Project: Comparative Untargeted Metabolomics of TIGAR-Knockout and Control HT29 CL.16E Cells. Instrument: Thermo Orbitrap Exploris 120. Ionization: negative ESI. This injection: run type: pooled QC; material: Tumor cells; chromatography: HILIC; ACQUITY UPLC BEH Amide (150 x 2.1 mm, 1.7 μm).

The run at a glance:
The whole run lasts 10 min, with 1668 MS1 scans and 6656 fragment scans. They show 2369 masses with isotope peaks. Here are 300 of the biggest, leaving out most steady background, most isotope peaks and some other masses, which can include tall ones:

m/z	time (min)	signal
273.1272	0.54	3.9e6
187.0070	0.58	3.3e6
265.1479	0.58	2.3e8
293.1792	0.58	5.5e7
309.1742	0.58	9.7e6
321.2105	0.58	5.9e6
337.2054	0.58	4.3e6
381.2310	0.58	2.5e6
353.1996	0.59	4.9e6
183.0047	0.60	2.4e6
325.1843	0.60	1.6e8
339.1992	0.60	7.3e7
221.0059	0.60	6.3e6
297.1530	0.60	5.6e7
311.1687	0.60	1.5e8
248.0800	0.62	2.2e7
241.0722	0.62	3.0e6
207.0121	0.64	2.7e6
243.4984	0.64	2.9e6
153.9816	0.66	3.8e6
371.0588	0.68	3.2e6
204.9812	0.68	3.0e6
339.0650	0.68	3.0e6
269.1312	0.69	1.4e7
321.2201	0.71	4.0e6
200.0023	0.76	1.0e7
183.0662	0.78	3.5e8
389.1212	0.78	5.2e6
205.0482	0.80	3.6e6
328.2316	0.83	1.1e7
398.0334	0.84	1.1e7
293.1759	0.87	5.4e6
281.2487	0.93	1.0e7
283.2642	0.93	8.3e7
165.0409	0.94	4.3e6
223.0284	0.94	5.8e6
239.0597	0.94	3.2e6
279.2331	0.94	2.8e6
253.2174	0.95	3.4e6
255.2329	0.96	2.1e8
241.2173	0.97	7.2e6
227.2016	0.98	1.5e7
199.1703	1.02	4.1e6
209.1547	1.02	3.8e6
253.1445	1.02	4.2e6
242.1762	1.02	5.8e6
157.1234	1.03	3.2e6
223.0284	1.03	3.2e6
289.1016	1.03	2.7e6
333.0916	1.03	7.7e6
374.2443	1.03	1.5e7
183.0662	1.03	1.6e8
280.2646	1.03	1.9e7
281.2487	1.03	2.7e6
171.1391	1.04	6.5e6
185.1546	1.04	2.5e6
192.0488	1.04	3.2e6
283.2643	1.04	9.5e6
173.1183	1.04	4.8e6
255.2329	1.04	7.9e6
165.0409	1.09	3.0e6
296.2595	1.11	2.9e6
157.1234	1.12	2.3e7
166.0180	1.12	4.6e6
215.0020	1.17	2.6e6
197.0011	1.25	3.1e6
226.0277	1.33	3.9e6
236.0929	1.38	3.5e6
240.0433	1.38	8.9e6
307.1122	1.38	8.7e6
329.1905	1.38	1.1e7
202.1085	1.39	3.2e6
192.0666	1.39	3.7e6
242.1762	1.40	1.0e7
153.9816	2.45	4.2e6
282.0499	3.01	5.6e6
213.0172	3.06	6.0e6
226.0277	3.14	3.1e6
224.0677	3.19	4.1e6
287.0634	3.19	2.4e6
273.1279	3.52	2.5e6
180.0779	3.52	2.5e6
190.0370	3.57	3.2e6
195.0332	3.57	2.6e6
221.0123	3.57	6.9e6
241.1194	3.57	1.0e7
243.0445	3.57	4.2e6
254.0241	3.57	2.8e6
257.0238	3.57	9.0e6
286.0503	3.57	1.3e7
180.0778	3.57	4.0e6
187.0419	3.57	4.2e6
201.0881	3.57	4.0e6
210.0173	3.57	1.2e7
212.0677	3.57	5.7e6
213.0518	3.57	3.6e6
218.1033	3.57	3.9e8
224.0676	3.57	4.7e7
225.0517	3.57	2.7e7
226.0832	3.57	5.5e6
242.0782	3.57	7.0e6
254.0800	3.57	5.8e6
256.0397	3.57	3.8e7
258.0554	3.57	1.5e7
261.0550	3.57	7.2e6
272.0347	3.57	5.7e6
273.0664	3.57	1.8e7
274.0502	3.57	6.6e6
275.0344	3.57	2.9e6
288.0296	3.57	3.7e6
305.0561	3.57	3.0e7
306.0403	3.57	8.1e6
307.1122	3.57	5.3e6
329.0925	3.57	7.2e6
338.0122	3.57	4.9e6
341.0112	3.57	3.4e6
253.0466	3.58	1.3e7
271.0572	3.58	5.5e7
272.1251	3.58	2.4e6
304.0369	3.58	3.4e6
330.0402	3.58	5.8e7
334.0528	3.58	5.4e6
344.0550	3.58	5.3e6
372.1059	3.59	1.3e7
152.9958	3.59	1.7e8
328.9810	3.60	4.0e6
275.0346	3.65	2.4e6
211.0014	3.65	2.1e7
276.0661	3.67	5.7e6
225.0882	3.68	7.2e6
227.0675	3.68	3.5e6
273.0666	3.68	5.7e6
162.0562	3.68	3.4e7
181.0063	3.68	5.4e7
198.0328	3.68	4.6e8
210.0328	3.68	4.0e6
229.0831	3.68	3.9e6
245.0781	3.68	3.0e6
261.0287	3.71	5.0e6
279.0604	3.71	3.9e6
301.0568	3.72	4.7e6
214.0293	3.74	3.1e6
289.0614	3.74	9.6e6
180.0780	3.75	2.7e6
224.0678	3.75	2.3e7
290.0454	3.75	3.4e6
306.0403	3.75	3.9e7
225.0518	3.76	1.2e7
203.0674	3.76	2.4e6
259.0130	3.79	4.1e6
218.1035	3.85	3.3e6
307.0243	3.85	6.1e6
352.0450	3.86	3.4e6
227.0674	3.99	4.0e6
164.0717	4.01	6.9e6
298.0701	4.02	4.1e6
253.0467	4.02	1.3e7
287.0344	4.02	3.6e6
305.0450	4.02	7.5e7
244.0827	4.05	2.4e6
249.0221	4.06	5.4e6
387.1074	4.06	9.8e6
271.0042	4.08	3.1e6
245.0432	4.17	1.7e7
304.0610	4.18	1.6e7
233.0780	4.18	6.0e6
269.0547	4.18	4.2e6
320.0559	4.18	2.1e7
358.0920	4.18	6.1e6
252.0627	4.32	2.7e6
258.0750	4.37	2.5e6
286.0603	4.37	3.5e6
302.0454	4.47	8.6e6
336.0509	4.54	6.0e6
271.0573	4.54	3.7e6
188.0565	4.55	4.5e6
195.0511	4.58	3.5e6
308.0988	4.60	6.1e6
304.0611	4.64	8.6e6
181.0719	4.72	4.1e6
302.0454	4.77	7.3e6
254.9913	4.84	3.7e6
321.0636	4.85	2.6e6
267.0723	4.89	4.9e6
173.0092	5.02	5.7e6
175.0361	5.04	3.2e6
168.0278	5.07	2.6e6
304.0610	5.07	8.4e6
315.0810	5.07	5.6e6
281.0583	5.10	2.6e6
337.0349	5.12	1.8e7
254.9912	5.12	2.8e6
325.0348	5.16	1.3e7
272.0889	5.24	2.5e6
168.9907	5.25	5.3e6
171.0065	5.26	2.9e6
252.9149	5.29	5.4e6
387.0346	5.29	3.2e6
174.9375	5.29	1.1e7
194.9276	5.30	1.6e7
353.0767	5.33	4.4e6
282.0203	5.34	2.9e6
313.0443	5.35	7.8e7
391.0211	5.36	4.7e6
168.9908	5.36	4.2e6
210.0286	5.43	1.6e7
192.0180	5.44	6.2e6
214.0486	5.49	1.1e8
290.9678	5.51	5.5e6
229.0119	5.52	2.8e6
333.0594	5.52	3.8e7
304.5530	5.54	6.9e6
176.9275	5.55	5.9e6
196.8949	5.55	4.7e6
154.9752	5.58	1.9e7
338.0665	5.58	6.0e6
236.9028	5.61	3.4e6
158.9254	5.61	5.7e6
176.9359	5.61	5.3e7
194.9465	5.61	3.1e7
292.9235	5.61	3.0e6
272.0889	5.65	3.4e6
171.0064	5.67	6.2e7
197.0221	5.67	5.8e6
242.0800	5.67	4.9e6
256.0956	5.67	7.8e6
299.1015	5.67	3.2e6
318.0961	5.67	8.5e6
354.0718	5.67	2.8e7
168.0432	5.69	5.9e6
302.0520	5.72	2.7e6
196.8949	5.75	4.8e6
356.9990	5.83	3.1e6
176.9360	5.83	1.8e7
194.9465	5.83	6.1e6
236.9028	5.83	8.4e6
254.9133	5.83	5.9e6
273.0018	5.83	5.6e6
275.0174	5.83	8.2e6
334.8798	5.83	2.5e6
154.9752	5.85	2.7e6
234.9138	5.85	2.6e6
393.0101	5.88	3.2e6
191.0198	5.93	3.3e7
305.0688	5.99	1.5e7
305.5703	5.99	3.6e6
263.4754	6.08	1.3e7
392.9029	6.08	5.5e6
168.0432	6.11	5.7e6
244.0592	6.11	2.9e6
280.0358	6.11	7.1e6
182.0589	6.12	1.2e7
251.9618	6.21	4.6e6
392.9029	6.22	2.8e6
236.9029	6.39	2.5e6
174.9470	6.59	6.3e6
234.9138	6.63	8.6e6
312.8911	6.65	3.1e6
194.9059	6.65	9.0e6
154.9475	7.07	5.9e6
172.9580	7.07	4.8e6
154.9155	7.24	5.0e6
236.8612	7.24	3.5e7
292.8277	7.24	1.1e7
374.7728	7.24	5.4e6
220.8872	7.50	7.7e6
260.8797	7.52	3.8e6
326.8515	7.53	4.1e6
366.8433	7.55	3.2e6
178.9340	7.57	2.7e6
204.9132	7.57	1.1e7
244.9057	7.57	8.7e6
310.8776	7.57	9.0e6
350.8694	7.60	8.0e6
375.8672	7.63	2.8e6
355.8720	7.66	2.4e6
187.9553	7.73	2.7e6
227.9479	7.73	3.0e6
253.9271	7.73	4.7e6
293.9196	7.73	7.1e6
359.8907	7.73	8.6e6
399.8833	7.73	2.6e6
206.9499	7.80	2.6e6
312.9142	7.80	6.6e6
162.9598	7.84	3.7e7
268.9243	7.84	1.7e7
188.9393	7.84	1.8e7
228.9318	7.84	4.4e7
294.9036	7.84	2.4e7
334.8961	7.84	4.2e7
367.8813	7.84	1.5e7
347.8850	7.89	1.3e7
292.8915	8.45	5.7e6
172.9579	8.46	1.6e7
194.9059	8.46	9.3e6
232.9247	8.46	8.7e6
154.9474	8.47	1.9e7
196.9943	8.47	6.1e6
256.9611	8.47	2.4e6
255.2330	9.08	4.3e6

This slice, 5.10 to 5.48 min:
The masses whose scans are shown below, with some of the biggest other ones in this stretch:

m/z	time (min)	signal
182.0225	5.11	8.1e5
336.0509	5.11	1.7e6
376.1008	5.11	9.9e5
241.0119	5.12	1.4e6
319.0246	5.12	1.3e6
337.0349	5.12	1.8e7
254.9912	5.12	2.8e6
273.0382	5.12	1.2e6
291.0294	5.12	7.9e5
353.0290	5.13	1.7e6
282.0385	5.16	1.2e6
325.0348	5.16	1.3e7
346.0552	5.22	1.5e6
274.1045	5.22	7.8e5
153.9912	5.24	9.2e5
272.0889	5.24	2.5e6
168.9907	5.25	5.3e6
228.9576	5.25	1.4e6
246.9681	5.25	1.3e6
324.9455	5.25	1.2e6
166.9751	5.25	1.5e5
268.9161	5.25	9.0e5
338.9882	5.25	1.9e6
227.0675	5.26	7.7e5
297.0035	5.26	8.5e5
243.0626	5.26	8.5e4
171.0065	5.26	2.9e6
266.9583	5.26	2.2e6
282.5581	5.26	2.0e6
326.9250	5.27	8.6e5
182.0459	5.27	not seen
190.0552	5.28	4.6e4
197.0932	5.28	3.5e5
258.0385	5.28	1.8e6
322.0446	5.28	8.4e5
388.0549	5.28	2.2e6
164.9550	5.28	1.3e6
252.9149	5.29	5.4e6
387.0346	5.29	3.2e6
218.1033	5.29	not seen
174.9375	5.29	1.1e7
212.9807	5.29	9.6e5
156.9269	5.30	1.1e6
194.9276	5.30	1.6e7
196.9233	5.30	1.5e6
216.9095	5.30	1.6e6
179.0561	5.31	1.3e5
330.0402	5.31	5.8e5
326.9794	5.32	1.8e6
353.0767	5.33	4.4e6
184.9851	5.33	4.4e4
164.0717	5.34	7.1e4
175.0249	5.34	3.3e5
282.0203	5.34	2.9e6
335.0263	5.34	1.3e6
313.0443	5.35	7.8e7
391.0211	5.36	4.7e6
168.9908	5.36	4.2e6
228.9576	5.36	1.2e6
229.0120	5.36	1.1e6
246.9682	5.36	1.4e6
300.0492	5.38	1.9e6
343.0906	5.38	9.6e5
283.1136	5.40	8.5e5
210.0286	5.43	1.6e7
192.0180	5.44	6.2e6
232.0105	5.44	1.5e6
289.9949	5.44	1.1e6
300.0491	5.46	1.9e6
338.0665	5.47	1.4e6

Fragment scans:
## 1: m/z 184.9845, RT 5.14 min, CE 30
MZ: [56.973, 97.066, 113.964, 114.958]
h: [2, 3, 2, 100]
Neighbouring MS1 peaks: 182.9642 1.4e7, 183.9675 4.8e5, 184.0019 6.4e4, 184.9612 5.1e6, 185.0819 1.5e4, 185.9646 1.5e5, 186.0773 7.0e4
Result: Likely inorganic or metal-containing ion. Confidence 0.80.

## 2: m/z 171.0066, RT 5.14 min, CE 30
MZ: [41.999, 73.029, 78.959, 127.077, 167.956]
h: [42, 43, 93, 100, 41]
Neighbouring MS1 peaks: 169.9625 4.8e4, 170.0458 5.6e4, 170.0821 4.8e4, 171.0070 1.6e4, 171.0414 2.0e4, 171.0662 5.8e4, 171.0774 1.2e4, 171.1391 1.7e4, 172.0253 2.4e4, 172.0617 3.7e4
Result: C3H8O6P-; most likely C3H9O6P as [M-H]-. No structure assigned. The spectrum may be mixed.

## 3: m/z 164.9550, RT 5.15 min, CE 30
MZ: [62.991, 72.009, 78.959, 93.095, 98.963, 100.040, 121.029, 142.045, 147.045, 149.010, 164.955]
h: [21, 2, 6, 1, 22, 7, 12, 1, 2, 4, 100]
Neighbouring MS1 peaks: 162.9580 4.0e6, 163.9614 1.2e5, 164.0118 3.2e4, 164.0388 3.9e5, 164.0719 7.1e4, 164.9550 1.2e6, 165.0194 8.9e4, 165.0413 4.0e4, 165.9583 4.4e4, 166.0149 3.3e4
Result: No annotation.

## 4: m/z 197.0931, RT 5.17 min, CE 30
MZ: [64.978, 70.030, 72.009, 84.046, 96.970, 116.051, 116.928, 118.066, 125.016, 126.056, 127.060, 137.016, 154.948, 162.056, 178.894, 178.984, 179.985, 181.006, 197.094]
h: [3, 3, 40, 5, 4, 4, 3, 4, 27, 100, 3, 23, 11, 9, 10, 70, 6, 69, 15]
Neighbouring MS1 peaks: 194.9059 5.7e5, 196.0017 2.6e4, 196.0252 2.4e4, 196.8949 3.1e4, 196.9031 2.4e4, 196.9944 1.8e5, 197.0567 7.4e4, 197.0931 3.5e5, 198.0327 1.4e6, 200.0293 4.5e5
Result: Fragments with one fitting formula: 126.056 C6H8NO2-, 84.046 C4H6NO-, 72.009 C2H2NO2-. The spectrum may be mixed.

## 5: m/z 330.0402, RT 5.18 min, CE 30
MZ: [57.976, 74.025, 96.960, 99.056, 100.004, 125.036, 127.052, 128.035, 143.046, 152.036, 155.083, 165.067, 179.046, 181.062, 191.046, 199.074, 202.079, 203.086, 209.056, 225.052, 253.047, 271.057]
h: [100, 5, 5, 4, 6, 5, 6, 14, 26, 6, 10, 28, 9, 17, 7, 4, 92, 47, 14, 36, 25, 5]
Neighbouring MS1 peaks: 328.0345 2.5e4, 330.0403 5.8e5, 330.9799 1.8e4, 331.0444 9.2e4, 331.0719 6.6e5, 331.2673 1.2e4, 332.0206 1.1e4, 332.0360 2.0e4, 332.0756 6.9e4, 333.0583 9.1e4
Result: C11H12N3O7S-; most likely C11H13N3O7S as [M-H]-. No structure assigned. Confidence 0.90.
Peaks:
  m/z 271.057 C10H11N2O7-
  m/z 253.047 C10H9N2O6-
  m/z 225.052 C9H9N2O5-
  m/z 209.056 C9H9N2O4-
  m/z 191.046 C9H7N2O3-
  m/z 181.062 C8H9N2O3-
  m/z 179.046 C8H7N2O3-
  m/z 165.067 C8H9N2O2-
  m/z 152.036 C7H6NO3-
  m/z 143.046 C5H7N2O3-
  m/z 128.035 C5H6NO3-
  m/z 127.052 C5H7N2O2-
  m/z 125.036 C5H5N2O2-
  m/z 100.004 C3H2NO3-
  m/z 99.056 C4H7N2O-
  m/z 96.960 HO4S-
  m/z 74.025 C2H4NO2-
  m/z 57.976 CNS-

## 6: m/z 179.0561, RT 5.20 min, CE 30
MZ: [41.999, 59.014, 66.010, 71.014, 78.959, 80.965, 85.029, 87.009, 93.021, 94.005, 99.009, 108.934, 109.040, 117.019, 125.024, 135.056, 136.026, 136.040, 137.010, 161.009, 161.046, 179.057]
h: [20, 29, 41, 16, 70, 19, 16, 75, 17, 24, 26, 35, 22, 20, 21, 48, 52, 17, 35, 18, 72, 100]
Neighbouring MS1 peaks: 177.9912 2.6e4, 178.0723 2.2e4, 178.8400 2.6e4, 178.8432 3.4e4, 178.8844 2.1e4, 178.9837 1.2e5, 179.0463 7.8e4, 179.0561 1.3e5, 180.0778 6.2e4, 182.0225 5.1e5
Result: C6H11O6-; most likely C6H12O6 as [M-H]-. No structure assigned. The spectrum may be mixed.

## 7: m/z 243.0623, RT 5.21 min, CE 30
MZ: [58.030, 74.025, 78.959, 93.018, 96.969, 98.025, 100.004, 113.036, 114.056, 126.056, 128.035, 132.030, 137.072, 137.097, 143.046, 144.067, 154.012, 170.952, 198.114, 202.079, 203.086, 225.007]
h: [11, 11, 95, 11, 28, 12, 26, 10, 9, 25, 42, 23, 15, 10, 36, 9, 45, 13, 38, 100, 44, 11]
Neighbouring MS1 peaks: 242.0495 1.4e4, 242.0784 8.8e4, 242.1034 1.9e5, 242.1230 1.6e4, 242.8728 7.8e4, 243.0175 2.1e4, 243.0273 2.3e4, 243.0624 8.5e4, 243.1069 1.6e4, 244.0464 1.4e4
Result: Best ion formula, uncertain: C9H11N2O6-. Another ion of the same compound would help confirm this. Much of the strong signal is not assigned to this ion. The spectrum may be mixed.

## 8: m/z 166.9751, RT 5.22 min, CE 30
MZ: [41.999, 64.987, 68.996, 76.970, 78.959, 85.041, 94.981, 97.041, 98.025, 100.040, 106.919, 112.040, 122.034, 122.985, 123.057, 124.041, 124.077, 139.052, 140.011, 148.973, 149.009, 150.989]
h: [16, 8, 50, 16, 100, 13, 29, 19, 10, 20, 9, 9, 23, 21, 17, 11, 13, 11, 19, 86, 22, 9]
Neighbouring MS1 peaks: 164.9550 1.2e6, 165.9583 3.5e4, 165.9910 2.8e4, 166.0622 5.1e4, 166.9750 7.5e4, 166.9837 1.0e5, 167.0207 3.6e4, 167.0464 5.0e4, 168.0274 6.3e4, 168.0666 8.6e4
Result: No confident match or formula. The spectrum may be mixed.

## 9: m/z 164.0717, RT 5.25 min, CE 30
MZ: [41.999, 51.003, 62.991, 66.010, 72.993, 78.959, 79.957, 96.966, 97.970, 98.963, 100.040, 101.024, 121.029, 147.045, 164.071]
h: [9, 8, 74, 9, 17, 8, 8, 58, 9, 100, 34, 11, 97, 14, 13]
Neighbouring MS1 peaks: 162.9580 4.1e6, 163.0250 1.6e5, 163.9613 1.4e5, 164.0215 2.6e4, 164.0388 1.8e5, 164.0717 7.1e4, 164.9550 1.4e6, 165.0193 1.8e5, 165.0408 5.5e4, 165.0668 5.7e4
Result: Ion formula C9H10NO2-; adduct and structure open. The spectrum may be mixed.

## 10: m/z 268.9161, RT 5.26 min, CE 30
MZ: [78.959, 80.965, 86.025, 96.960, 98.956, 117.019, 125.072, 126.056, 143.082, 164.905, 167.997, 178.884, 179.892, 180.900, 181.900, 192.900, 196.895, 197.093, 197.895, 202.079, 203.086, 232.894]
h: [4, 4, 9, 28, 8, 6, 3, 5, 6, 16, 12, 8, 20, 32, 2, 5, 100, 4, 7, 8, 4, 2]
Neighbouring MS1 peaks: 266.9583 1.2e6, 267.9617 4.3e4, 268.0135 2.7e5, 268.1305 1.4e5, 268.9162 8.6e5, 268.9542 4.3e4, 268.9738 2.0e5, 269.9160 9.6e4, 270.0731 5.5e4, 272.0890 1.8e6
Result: No confident match or formula.

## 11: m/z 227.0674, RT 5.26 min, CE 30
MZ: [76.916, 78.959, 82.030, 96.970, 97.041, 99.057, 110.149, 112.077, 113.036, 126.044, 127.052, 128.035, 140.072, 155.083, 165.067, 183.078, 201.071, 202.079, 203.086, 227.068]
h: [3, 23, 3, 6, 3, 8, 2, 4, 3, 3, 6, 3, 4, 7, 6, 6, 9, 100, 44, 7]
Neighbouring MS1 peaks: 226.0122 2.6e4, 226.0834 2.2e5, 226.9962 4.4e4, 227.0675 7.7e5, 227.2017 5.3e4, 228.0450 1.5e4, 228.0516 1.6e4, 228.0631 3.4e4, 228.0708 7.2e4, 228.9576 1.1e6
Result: Best ion formula, uncertain: C9H11N2O5-. This spectrum alone may not be enough to confirm it. Much of the strong signal is not assigned to this ion.

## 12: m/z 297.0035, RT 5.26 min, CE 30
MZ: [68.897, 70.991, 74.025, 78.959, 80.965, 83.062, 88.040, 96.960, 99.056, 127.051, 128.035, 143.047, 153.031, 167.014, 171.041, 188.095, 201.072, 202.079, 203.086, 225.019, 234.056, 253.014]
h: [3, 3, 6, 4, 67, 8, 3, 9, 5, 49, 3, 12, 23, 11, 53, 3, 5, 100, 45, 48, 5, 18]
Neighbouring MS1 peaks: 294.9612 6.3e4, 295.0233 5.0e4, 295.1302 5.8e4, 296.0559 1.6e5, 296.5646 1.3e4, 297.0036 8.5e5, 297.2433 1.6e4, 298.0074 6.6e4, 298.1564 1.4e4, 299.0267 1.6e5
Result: Precursor loses CO2 to 253.014. Fragments with one fitting formula: 171.041 C6H7N2O4-, 153.031 C6H5N2O3-, 143.047 C5H7N2O3-, 127.051 C5H7N2O2-, 99.056 C4H7N2O-, 83.062 C4H7N2-, 74.025 C2H4NO2-.

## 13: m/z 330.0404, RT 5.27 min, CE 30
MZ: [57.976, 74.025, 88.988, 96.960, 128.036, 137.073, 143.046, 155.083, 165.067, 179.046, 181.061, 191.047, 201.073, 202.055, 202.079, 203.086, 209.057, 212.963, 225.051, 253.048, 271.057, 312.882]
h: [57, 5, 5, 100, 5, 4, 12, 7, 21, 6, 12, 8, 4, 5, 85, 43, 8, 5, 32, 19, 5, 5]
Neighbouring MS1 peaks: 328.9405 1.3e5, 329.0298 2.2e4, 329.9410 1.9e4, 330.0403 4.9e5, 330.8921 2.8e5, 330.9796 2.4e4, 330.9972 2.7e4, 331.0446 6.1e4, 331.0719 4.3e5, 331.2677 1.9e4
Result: C11H12N3O7S-; most likely C11H13N3O7S as [M-H]-. No structure assigned. This scan alone may not settle the call. Confidence 0.86.
Peaks:
  m/z 271.057 C10H11N2O7-
  m/z 225.051 C9H9N2O5-
  m/z 209.057 C9H9N2O4-
  m/z 202.055 C8H12NO3S-
  m/z 191.047 C9H7N2O3-
  m/z 181.061 C8H9N2O3-
  m/z 179.046 C8H7N2O3-
  m/z 165.067 C8H9N2O2-
  m/z 143.046 C5H7N2O3-
  m/z 128.036 C5H6NO3-
  m/z 96.960 HO4S-
  m/z 88.988 C2HO4-
  m/z 74.025 C2H4NO2-
  m/z 57.976 CNS-

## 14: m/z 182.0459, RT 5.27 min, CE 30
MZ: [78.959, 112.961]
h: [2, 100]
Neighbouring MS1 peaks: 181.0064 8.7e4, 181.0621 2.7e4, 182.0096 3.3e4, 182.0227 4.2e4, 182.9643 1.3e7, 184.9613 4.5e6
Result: Best ion formula, uncertain: C8H8NO4-. Another ion of the same compound would help confirm this. Much of the strong signal is not assigned to this ion.

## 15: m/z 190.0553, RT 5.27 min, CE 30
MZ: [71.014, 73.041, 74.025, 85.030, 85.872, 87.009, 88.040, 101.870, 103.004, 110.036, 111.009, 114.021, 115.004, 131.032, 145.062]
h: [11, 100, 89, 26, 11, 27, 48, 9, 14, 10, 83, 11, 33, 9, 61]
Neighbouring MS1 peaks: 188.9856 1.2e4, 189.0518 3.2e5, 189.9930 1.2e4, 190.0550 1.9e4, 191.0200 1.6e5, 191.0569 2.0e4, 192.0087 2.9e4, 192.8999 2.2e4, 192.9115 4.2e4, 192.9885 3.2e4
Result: Fragments with one fitting formula: 88.040 C3H6NO2-, 87.009 C3H3O3-, 85.030 C4H5O2-, 74.025 C2H4NO2-, 71.014 C3H3O2-. Commonly read as 74.025 (glycinate), though other structures fit.

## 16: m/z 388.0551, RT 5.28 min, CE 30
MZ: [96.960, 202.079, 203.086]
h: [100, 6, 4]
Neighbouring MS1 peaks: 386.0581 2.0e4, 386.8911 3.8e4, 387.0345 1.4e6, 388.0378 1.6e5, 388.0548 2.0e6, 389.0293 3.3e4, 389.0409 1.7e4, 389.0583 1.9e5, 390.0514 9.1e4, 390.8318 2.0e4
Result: Likely inorganic or metal-containing ion. Confidence 0.65.

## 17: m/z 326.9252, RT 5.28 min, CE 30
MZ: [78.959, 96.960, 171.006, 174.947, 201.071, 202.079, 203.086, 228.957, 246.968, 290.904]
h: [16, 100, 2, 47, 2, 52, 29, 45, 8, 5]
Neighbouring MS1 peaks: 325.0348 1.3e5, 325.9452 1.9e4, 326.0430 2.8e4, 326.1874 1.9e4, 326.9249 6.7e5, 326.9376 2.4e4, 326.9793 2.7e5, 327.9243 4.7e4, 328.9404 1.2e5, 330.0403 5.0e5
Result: Likely inorganic or metal-containing ion. Confidence 0.65.

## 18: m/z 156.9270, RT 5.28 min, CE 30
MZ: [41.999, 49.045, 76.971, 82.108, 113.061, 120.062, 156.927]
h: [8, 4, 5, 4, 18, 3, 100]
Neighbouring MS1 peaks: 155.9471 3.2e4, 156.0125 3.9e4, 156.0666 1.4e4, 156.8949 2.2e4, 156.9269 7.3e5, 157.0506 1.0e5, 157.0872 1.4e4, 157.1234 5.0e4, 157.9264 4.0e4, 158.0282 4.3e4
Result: Precursor loses SO3 to 76.971.

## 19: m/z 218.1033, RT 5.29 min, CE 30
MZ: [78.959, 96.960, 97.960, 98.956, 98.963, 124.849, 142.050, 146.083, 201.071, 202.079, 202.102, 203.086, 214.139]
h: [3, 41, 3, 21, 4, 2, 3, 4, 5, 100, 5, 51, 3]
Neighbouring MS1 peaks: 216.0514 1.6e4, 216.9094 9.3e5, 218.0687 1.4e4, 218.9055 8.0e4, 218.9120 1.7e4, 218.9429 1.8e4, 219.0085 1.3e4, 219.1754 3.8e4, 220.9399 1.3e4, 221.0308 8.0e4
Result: Ion formula C9H16NO5-; adduct and structure open. This scan alone may not settle the call. Much of the strong signal is not assigned to this ion.

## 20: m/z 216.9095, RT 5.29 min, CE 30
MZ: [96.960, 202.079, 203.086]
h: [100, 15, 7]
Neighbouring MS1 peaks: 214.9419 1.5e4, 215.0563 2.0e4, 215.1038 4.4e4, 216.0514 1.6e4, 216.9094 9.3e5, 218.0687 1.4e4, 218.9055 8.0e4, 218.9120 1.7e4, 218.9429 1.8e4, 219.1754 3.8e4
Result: Likely inorganic or metal-containing ion. Confidence 0.65.

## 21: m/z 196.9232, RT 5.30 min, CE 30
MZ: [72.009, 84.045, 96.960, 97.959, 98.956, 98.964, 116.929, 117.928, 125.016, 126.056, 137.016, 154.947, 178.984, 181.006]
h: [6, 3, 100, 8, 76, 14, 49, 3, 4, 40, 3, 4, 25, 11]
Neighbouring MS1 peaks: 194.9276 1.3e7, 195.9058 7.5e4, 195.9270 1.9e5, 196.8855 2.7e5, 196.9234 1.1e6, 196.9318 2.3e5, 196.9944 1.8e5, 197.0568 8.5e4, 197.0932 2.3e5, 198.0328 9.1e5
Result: Likely inorganic or metal-containing ion. Confidence 0.80.

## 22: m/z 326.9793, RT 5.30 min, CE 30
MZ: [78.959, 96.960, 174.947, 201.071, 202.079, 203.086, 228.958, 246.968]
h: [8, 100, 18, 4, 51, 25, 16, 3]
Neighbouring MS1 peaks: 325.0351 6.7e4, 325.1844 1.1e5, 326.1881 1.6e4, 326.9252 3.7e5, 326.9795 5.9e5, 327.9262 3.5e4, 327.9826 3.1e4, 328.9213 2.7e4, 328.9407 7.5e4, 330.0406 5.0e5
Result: Likely inorganic or metal-containing ion. Confidence 0.65.

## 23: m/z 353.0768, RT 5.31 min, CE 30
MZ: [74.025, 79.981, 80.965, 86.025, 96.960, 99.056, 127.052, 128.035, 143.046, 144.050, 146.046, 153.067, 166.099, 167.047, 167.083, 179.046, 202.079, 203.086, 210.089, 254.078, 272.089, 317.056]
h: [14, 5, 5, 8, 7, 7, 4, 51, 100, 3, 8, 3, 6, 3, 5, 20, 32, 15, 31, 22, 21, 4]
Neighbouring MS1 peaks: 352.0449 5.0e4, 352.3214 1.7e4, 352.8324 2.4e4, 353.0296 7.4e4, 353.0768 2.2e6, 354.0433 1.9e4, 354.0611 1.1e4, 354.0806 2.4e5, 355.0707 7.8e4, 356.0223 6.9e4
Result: Fragments with one fitting formula: 166.099 C8H12N3O-, 146.046 C5H8NO4-, 143.046 C5H7N2O3-, 128.035 C5H6NO3-, 99.056 C4H7N2O-, 86.025 C3H4NO2-, 74.025 C2H4NO2-.

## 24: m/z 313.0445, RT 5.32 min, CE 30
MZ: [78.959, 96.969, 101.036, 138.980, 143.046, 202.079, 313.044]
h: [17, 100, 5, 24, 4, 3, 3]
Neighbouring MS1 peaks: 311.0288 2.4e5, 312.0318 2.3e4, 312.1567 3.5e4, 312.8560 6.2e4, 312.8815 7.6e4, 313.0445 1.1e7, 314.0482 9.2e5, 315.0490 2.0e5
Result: [M-H]- of C8H15N2O9P; best candidate, uncertain: Phosphoribosyl-N-formylglycineamide, O=CNCC(=O)NC1OC(COP(=O)(O)O)C(O)C1O. Confidence 0.66.
Peaks:
  m/z 313.044 precursor
  m/z 138.980 C2H4O5P-
  m/z 101.036 C3H5N2O2-
  m/z 96.969 H2O4P-
  m/z 78.959 O3P-
Chance of each structure for C8H15N2O9P [M-H]-:
  Phosphoribosyl-N-formylglycineamide, O=CNCC(=O)NC1OC(COP(=O)(O)O)C(O)C1O, p=0.66
  O=CNCC(=O)NC1OCC(O)C(O)C1OP(=O)(O)O, p=0.03
  something else, p=0.31

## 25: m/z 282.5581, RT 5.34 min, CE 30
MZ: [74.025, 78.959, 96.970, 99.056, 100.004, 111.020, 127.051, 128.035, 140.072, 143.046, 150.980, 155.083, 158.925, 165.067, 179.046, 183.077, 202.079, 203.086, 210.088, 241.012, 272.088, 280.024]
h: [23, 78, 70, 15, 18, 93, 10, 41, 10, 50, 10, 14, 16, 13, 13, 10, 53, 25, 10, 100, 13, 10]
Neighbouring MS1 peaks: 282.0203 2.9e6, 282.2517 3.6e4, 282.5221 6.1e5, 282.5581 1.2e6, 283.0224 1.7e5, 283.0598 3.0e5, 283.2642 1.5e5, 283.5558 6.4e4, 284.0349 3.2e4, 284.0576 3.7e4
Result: Likely multiply charged ion. Another ion of the same compound would help confirm this. Confidence 0.90. The spectrum may be mixed.

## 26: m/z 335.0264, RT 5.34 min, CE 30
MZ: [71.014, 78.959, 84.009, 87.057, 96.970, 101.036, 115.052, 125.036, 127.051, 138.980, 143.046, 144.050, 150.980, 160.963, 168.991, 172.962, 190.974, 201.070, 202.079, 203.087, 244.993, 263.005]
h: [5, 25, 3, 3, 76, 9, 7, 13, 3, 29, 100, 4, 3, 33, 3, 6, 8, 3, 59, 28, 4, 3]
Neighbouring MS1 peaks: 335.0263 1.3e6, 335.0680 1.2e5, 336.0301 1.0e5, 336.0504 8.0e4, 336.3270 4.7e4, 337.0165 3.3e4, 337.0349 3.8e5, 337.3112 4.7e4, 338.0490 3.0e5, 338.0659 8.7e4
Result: Elutes with scan 24, and the two masses fit one molecule, C8H15N2O9P, as [M-H]- there and [M+Na-2H]- here. [M+Na-2H]- of C8H15N2O9P; best candidate, uncertain: Phosphoribosyl-N-formylglycineamide, O=CNCC(=O)NC1OC(COP(=O)(O)O)C(O)C1O. Another ion of the same compound would help confirm this. Confidence 0.61.
Peaks:
  m/z 172.962 C3H3NaO5P-
  m/z 160.963 C2H3NaO5P-
  m/z 143.046 C5H7N2O3-
  m/z 138.980 C2H4O5P-
  m/z 125.036 C5H5N2O2-
  m/z 115.052 C4H7N2O2-
  m/z 101.036 C3H5N2O2-
  m/z 96.970 H2O4P-
  m/z 78.959 O3P-
  m/z 71.014 C3H3O2-

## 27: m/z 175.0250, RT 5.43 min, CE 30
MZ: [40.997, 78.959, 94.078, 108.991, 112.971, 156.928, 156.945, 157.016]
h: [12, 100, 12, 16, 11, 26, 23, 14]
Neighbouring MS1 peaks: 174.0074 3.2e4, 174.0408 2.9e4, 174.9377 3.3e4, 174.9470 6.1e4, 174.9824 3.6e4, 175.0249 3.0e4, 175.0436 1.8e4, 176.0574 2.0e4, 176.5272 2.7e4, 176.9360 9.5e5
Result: C6H7O6-; most likely C6H8O6 as [M-H]-. No structure assigned. Much of the strong signal is not assigned to this ion. The spectrum may be mixed.

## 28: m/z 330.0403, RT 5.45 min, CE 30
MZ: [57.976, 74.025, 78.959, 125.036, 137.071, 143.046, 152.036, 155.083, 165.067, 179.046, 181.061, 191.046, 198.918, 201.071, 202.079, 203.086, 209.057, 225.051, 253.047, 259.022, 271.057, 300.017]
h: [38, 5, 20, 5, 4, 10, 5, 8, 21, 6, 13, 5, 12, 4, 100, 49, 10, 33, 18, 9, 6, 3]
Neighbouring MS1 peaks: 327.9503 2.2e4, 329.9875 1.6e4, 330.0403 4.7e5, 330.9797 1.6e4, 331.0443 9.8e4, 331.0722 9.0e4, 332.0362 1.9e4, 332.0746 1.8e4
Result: Best ion formula, uncertain: C11H12N3O7S-. This spectrum alone may not be enough to confirm it. Much of the strong signal is not assigned to this ion.

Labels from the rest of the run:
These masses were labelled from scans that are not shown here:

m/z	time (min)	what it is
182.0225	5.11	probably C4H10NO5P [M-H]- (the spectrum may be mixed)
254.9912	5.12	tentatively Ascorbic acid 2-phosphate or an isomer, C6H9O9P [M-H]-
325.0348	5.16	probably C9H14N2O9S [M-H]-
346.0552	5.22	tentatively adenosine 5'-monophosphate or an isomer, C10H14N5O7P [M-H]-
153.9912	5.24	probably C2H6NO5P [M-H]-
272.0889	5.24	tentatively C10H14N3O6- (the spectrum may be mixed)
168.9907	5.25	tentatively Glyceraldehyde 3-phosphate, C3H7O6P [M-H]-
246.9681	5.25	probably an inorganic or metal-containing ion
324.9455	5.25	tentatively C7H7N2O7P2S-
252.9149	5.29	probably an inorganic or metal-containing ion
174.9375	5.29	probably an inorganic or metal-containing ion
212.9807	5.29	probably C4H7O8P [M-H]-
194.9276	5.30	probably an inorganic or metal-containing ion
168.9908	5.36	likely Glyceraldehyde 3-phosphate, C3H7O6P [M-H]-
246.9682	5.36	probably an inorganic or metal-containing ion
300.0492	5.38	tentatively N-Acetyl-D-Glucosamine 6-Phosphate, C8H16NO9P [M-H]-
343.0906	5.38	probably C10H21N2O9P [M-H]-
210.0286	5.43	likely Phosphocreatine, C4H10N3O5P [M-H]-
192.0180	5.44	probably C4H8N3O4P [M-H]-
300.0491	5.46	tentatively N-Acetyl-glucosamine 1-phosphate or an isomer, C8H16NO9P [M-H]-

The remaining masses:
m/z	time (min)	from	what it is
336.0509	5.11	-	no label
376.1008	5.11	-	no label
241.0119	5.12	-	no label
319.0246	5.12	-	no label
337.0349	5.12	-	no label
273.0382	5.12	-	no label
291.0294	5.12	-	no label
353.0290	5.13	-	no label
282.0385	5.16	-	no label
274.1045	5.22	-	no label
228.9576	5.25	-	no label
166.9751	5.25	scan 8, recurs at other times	no label (perhaps background, or a peak's tail)
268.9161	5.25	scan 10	no label
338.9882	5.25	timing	probably [2M-H]- of the molecule that gives 168.9907 (tentatively Glyceraldehyde 3-phosphate)
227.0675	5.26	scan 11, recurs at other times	tentatively C9H11N2O5- (the spectrum may be mixed) (perhaps background, or a peak's tail)
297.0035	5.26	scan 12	no label
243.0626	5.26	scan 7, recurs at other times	tentatively C9H11N2O6- (the spectrum may be mixed) (perhaps background, or a peak's tail)
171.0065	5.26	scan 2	probably C3H9O6P [M-H]- (the spectrum may be mixed)
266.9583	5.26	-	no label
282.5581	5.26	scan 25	probably a multiply charged ion
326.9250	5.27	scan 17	probably an inorganic or metal-containing ion
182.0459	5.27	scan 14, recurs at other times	tentatively C8H8NO4- (the spectrum may be mixed) (not in the survey scan, so doubtful) (perhaps background, or a peak's tail)
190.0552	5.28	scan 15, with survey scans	probably an isotope peak of 189.0517
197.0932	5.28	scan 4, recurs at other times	no label (perhaps background, or a peak's tail)
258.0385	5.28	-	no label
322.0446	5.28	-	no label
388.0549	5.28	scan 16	probably an inorganic or metal-containing ion
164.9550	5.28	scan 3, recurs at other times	no label (perhaps background, or a peak's tail)
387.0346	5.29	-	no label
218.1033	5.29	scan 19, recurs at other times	probably C9H16NO5- (the spectrum may be mixed) (not in the survey scan, so doubtful) (perhaps background, or a peak's tail)
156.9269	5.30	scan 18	no label
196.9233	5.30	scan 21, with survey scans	probably an isotope peak of 194.9276
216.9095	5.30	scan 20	probably an inorganic or metal-containing ion
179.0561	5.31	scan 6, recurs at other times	probably C6H12O6 [M-H]- (the spectrum may be mixed) (perhaps background, or a peak's tail)
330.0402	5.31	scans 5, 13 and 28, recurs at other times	probably C11H13N3O7S [M-H]- (perhaps background, or a peak's tail)
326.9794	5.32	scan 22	probably an inorganic or metal-containing ion
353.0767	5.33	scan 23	no label
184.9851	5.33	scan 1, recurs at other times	probably an inorganic or metal-containing ion (perhaps background, or a peak's tail)
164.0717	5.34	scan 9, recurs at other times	probably C9H10NO2- (the spectrum may be mixed) (perhaps background, or a peak's tail)
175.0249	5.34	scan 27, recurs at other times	probably C6H8O6 [M-H]- (the spectrum may be mixed) (perhaps background, or a peak's tail)
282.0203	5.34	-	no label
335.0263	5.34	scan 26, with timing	probably [M+Na-2H]- of the molecule that gives 313.0443 (tentatively Phosphoribosyl-N-formylglycineamide)
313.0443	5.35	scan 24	tentatively Phosphoribosyl-N-formylglycineamide, C8H15N2O9P [M-H]-
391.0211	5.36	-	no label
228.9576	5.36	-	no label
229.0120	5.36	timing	probably [M+CH3COO]- of the molecule that gives 168.9908 (likely Glyceraldehyde 3-phosphate)
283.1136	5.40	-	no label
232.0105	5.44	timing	probably [M+Na-2H]- of the molecule that gives 210.0286 (likely Phosphocreatine)
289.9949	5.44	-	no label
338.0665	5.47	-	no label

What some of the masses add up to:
- At 5.25 min, 2 masses probably come from one molecule, tentatively Glyceraldehyde 3-phosphate (C3H7O6P): 168.9907 [M-H]- and 338.9882 [2M-H]-.
- At 5.35 min, 2 masses probably come from one molecule, tentatively Phosphoribosyl-N-formylglycineamide (C8H15N2O9P): 313.0443 [M-H]- and 335.0263 [M+Na-2H]-.
- At 5.36 min, 2 masses probably come from one molecule, likely Glyceraldehyde 3-phosphate (C3H7O6P): 168.9908 [M-H]- and 229.0120 [M+CH3COO]-.
- At 5.43 min, 2 masses probably come from one molecule, likely Phosphocreatine (C4H10N3O5P): 210.0286 [M-H]- and 232.0105 [M+Na-2H]-.